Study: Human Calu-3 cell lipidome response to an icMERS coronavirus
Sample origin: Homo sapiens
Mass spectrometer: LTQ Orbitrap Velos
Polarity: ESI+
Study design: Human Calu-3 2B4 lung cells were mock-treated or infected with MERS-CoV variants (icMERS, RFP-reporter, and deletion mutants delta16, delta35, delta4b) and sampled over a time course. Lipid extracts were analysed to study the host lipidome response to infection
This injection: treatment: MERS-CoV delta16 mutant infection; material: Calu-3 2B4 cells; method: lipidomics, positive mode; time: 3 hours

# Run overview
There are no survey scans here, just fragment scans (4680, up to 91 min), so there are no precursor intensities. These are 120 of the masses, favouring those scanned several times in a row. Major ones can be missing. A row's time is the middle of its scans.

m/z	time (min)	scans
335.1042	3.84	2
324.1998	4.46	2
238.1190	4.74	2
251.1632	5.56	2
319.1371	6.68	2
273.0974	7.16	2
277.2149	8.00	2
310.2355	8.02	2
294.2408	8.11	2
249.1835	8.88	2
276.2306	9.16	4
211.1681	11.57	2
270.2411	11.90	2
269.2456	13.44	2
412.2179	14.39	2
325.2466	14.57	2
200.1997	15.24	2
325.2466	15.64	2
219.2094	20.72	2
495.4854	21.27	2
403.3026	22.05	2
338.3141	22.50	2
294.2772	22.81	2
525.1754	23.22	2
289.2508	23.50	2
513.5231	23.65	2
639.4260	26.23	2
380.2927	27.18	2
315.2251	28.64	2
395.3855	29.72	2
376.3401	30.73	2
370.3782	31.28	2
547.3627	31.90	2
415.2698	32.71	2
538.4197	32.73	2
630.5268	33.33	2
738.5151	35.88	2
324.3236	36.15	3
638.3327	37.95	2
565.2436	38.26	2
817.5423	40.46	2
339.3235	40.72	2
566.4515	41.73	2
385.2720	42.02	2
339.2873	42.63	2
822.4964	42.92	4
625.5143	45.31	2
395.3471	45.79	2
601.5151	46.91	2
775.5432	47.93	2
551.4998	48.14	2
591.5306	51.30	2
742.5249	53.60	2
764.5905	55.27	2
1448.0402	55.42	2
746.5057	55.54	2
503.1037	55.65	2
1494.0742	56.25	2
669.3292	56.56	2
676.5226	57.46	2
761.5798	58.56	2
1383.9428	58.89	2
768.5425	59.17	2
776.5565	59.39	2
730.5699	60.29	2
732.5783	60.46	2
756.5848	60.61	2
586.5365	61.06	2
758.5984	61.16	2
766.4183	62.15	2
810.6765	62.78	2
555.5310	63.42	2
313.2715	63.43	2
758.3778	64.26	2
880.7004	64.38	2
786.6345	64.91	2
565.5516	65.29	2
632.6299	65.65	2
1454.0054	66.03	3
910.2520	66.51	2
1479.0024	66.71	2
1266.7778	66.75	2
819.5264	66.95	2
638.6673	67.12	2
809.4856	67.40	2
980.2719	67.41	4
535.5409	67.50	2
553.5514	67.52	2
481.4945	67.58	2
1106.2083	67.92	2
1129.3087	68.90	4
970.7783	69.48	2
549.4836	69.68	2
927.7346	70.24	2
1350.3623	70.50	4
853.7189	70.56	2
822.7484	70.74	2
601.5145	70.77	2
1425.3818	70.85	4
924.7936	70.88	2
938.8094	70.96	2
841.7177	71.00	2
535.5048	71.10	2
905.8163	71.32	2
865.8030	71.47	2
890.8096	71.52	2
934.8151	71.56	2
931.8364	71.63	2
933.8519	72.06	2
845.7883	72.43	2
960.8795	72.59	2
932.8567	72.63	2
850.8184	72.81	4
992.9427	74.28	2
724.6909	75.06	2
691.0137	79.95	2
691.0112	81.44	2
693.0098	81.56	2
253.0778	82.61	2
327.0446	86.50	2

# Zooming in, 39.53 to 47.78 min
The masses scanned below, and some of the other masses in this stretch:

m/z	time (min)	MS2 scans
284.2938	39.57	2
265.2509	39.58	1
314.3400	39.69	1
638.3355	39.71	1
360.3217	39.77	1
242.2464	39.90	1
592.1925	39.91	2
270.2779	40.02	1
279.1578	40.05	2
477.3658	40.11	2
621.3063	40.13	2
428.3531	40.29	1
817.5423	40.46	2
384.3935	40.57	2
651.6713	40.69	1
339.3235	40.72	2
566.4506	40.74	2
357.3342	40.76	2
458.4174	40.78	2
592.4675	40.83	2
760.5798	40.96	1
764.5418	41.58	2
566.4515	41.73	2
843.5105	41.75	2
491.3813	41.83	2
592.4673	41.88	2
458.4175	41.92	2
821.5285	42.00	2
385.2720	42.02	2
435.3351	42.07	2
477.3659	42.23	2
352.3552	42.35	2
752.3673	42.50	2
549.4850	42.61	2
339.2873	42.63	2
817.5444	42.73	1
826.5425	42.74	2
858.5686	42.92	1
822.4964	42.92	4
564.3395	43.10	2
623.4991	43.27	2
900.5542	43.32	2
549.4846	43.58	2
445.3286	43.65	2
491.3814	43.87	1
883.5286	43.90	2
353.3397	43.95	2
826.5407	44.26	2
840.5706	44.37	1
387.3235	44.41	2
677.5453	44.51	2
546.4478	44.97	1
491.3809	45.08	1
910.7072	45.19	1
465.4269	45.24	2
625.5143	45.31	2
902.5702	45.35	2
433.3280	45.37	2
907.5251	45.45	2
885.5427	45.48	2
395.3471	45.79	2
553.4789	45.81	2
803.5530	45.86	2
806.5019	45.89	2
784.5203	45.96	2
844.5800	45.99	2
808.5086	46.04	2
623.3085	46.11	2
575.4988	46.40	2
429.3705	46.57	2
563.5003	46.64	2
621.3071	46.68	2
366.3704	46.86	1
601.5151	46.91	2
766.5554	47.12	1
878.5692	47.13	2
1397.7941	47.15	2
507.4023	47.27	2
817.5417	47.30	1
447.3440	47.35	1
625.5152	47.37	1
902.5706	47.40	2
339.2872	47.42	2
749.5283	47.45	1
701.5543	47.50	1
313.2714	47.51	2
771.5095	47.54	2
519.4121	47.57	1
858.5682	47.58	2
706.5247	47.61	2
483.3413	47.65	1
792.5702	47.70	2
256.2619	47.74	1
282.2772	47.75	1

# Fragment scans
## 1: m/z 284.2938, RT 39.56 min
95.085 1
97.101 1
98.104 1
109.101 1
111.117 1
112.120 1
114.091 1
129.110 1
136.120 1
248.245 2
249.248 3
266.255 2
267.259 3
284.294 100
Tentative composition C18H38NO+.

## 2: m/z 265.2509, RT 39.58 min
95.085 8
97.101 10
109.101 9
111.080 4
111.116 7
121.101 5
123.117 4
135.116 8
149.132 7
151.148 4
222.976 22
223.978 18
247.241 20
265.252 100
Composition C18H33O+; not identified further.
Fragment ions:
- m/z 95.085 C7H11+
- m/z 97.101 C7H13+
- m/z 109.101 C8H13+
- m/z 111.080 C7H11O+
- m/z 111.116 C8H15+
- m/z 121.101 C9H13+
- m/z 123.117 C9H15+
- m/z 135.116 C10H15+
- m/z 149.132 C11H17+
- m/z 151.148 C11H19+
- m/z 247.241 C18H31+ (H2O lost)
- m/z 265.252 precursor

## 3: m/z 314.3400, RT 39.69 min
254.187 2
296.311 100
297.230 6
Tentative composition C20H44NO+.

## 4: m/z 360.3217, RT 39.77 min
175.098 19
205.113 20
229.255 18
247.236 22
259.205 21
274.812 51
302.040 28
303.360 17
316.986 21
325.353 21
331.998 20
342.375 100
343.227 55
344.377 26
Composition C22H43NNaO+; not identified further. This ion alone may not settle the call.

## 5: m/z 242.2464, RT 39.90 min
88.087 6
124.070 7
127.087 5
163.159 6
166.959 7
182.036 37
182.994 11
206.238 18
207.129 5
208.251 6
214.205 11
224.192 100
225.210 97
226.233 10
Tentative composition C15H32NO+. This scan alone may not settle the call. Much of the strong signal is not assigned to this ion.

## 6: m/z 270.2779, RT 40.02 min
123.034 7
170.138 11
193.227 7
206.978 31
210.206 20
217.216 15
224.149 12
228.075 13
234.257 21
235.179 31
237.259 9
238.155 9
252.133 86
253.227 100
Tentative composition C17H36NO+. This scan alone may not settle the call. Much of the strong signal is not assigned to this ion.

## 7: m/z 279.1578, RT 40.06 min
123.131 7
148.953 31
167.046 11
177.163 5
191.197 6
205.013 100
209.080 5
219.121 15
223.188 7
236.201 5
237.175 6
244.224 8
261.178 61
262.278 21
Composition C16H23O4+; not identified further. This scan alone may not settle the call. Much of the strong signal is not assigned to this ion.

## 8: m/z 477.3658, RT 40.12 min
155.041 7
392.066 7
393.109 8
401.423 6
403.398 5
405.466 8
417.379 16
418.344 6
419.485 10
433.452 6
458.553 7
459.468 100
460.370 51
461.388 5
Tentative composition C28H49N2O4+. This scan alone may not settle the call.

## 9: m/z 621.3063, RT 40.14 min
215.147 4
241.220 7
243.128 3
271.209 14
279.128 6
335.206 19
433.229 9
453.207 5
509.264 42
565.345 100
Composition C33H51O7P2+; not identified further. This scan alone may not settle the call. Much of the strong signal is not assigned to this ion.

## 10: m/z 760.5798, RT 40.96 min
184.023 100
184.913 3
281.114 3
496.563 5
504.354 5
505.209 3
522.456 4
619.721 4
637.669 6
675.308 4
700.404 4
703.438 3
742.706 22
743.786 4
Composition C42H83NO8P+; not identified further. Class: Glycerophospholipids.
Fragment ions:
- m/z 184.023 C7H6NO5+

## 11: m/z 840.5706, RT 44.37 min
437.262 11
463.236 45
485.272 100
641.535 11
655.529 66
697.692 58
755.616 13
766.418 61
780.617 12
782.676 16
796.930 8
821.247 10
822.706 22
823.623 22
Tentative composition C46H83NO10P+.

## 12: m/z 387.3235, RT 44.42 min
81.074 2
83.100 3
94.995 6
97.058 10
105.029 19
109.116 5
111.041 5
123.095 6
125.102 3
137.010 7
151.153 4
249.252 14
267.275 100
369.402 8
Composition C26H43O2+; not identified further. This scan alone may not settle the call. Much of the strong signal is not assigned to this ion.

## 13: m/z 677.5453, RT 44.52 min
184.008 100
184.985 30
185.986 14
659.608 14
Reads as inorganic or metal-containing ion. This scan alone may not settle the call.

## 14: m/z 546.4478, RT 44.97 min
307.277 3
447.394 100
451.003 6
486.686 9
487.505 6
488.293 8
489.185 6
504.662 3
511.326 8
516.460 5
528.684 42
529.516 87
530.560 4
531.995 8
Tentative composition C34H60NO4+. This scan alone may not settle the call.

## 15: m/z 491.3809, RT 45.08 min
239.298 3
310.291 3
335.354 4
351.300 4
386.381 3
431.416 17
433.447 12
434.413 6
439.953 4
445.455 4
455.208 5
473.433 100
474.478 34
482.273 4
Tentative composition C29H51N2O4+. This scan alone may not settle the call. Much of the strong signal is not assigned to this ion.

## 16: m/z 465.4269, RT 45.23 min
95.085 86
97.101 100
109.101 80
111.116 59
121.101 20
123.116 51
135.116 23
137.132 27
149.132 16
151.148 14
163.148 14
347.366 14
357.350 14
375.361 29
Tentative composition C30H57O3+.
Fragment ions:
- m/z 95.085 C7H11+
- m/z 97.101 C7H13+
- m/z 109.101 C8H13+
- m/z 111.116 C8H15+
- m/z 121.101 C9H13+
- m/z 123.116 C9H15+
- m/z 135.116 C10H15+
- m/z 137.132 C10H17+
- m/z 149.132 C11H17+
- m/z 151.148 C11H19+
- m/z 163.148 C12H19+
- m/z 347.366 C25H47+
- m/z 375.361 C26H47O+ (C4H10O2 lost)

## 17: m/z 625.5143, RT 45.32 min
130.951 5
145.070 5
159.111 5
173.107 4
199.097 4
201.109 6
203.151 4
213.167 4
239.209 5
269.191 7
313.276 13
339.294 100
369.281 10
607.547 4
Tentative composition C41H69O4+. This scan alone may not settle the call. Much of the strong signal is not assigned to this ion.

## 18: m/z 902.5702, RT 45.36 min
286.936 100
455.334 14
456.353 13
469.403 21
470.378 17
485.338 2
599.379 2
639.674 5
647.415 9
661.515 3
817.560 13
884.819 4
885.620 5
Tentative composition C47H85NO13P+. This ion alone may not settle the call. Much of the strong signal is not assigned to this ion.

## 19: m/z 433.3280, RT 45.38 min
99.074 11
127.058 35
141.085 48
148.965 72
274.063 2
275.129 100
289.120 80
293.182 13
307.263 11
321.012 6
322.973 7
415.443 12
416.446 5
Tentative composition C27H45O4+. This scan alone may not settle the call. Much of the strong signal is not assigned to this ion.

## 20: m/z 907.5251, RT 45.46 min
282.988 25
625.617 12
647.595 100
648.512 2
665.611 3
Likely formula C47H81O13P ([M+Na]+, ion C47H81NaO13P+). This scan alone may not settle the call.
Fragment ions:
- m/z 647.595 C42H79O4+

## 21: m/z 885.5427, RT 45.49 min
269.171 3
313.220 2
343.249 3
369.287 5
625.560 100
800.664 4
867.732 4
Elutes with scan 20, and the two masses fit one molecule, C47H81O13P, as [M+Na]+ there and [M+H]+ here. The ion is then C47H82O13P+.

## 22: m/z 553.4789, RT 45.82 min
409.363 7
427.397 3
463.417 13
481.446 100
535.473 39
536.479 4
Tentative composition C34H65O5+. Much of the strong signal is not assigned to this ion.

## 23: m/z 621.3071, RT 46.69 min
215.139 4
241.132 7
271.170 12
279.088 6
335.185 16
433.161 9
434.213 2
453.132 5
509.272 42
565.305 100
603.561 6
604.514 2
Composition C33H51O7P2+; not identified further. This scan alone may not settle the call.

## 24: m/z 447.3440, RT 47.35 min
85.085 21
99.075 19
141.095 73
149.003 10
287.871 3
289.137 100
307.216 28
Tentative composition C28H47O4+. Much of the strong signal is not assigned to this ion.

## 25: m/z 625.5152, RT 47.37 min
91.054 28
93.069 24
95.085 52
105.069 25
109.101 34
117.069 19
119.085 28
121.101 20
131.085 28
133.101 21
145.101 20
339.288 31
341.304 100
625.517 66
Tentative composition C41H69O4+.
Fragment ions:
- m/z 91.054 C7H7+
- m/z 93.069 C7H9+
- m/z 95.085 C7H11+
- m/z 105.069 C8H9+
- m/z 109.101 C8H13+
- m/z 117.069 C9H9+
- m/z 119.085 C9H11+
- m/z 121.101 C9H13+
- m/z 131.085 C10H11+
- m/z 133.101 C10H13+
- m/z 145.101 C11H13+
- m/z 339.288 C21H39O3+
- m/z 341.304 C21H41O3+
- m/z 625.517 precursor

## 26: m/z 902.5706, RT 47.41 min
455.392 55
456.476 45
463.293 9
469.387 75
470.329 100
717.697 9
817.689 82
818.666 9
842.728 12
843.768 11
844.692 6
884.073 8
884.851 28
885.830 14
Tentative composition C47H85NO13P+. This scan alone may not settle the call.
Fragment ions:
- m/z 456.476 C29H62NO2+
- m/z 469.387 C28H53O5+

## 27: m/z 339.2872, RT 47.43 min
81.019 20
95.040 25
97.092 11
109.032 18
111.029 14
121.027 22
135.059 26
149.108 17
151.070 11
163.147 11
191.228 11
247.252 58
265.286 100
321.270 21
Tentative composition C21H39O3+. Possibly formed in the source. Much of the strong signal is not assigned to this ion.

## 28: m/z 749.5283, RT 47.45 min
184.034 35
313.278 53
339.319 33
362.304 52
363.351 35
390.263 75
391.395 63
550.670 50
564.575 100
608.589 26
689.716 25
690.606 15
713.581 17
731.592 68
Tentative composition C40H78O10P+. This scan alone may not settle the call.

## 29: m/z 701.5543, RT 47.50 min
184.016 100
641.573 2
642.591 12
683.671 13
Likely formula C39H77N2O6P ([M+H]+, ion C39H78N2O6P+). This scan alone may not settle the call.
Fragment ions:
- m/z 184.016 C7H7NO3P+

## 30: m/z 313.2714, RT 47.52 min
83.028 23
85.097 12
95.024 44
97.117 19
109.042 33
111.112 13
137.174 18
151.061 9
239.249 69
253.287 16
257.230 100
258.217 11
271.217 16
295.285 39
Composition C19H37O3+; not identified further. This scan alone may not settle the call. Much of the strong signal is not assigned to this ion.

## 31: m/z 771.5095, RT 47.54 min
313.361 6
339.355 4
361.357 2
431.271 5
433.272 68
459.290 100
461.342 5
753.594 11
Tentative composition C40H77NaO10P+. This scan alone may not settle the call.

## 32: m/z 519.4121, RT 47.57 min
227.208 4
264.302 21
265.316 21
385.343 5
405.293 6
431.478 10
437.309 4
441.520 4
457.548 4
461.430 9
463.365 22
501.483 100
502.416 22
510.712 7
Tentative composition C31H55N2O4+. This scan alone may not settle the call.

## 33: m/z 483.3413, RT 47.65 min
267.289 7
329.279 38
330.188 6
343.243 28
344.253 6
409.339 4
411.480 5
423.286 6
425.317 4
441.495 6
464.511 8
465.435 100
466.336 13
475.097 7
Composition C29H48NaO4+; not identified further. This scan alone may not settle the call.

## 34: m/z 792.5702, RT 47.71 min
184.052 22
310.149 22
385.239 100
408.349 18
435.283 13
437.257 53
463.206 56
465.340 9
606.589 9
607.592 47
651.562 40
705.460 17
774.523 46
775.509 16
Tentative composition C42H83NO10P+.

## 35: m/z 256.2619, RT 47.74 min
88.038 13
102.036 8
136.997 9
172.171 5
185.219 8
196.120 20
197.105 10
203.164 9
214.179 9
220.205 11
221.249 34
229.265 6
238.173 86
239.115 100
Tentative composition C16H34NO+. Much of the strong signal is not assigned to this ion.

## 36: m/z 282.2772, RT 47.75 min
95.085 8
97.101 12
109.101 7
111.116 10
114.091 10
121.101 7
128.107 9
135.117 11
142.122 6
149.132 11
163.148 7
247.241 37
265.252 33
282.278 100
A weak lead: FA 18:1 amide, C18H35NO, [M+H]+.
Fragment ions:
- m/z 95.085 C7H11+
- m/z 97.101 C7H13+
- m/z 109.101 C8H13+
- m/z 111.116 C8H15+
- m/z 114.091 C6H12NO+
- m/z 121.101 C9H13+
- m/z 128.107 C7H14NO+
- m/z 135.117 C10H15+
- m/z 142.122 C8H16NO+
- m/z 149.132 C11H17+
- m/z 247.241 C18H31+ (H2O + NH3 lost)
- m/z 265.252 C18H33O+ (NH3 lost)
- m/z 282.278 precursor

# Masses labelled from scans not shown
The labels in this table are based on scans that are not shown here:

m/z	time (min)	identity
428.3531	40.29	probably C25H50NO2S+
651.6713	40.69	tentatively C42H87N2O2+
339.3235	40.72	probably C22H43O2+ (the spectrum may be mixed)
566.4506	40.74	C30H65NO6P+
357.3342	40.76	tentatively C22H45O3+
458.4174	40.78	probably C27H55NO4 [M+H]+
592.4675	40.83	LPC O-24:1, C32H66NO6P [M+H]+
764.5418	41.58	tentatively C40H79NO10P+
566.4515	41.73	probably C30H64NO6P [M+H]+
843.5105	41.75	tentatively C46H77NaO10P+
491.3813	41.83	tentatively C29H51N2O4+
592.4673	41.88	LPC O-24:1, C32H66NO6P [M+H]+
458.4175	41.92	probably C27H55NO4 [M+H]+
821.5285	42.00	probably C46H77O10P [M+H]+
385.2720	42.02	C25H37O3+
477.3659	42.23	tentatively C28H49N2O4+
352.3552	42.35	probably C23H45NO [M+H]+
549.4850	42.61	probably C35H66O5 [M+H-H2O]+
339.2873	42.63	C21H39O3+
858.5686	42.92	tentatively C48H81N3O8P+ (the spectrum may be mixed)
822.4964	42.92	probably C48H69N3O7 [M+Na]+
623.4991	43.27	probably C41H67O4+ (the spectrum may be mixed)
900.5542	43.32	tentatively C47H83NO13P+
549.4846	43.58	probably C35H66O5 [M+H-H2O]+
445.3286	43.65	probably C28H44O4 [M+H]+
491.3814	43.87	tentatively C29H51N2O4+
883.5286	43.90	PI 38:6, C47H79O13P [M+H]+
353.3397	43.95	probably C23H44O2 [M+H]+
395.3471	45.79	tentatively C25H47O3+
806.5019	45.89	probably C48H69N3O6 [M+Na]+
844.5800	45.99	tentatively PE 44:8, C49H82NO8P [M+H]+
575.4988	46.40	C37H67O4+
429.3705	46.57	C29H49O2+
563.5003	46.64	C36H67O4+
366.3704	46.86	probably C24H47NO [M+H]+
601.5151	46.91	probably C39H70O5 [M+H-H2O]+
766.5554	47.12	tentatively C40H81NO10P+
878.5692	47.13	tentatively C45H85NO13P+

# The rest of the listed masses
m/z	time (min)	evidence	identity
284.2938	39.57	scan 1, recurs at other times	tentatively C18H38NO+ (perhaps background, or a peak's tail)
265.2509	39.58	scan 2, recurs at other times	C18H33O+ (perhaps background, or a peak's tail)
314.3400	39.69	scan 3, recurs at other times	tentatively C20H44NO+ (perhaps background, or a peak's tail)
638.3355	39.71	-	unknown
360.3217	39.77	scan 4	probably C22H43NNaO+
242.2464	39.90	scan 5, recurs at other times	tentatively C15H32NO+ (the spectrum may be mixed) (perhaps background, or a peak's tail)
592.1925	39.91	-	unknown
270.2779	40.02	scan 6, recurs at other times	tentatively C17H36NO+ (the spectrum may be mixed) (perhaps background, or a peak's tail)
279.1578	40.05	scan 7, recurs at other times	probably C16H23O4+ (the spectrum may be mixed) (perhaps background, or a peak's tail)
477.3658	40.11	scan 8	tentatively C28H49N2O4+
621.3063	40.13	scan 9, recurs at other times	probably C33H51O7P2+ (the spectrum may be mixed) (perhaps background, or a peak's tail)
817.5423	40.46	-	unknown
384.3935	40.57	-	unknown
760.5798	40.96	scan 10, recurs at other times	C42H83NO8P+ (perhaps background, or a peak's tail)
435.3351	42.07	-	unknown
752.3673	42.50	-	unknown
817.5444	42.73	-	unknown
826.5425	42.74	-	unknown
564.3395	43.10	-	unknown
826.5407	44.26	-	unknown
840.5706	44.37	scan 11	tentatively C46H83NO10P+
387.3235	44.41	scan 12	probably C26H43O2+ (the spectrum may be mixed)
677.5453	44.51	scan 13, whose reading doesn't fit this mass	unknown
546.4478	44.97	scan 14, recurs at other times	tentatively C34H60NO4+ (perhaps background, or a peak's tail)
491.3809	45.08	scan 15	tentatively C29H51N2O4+ (the spectrum may be mixed)
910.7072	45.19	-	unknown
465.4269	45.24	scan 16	tentatively C30H57O3+
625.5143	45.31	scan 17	tentatively C41H69O4+ (the spectrum may be mixed)
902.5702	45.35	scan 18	tentatively C47H85NO13P+ (the spectrum may be mixed)
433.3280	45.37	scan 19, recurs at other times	tentatively C27H45O4+ (the spectrum may be mixed) (perhaps background, or a peak's tail)
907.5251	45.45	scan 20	probably C47H81O13P [M+Na]+
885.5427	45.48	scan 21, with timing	probably [M+H]+ of the molecule that gives 907.5251 (C47H81O13P)
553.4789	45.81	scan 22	tentatively C34H65O5+ (the spectrum may be mixed)
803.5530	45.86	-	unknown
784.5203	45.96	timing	probably [M+H]+ of the molecule that gives 806.5019 (C48H69N3O6)
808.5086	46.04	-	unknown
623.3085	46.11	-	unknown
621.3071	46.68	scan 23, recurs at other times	probably C33H51O7P2+ (perhaps background, or a peak's tail)
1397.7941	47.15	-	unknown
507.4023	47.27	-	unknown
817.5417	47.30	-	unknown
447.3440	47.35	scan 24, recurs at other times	tentatively C28H47O4+ (the spectrum may be mixed) (perhaps background, or a peak's tail)
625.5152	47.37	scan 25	tentatively C41H69O4+
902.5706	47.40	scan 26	tentatively C47H85NO13P+
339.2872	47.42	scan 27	tentatively C21H39O3+ (the spectrum may be mixed)
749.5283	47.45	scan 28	tentatively C40H78O10P+
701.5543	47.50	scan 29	probably C39H77N2O6P [M+H]+
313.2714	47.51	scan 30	probably C19H37O3+ (the spectrum may be mixed)
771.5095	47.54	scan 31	tentatively C40H77NaO10P+
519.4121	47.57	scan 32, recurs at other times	tentatively C31H55N2O4+ (perhaps background, or a peak's tail)
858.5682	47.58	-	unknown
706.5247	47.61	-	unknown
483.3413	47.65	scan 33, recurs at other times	probably C29H48NaO4+ (perhaps background, or a peak's tail)
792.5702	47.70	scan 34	tentatively C42H83NO10P+
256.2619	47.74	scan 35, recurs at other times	tentatively C16H34NO+ (the spectrum may be mixed) (perhaps background, or a peak's tail)
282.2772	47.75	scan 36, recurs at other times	tentatively FA 18:1 amide, C18H35NO [M+H]+, usually a lab contaminant (perhaps background, or a peak's tail)

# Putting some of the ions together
- At 45.45 min, 2 masses probably come from one molecule, C47H81O13P: 907.5251 [M+Na]+ and 885.5427 [M+H]+.
- At 45.89 min, 2 masses probably come from one molecule, C48H69N3O6: 806.5019 [M+Na]+ and 784.5203 [M+H]+.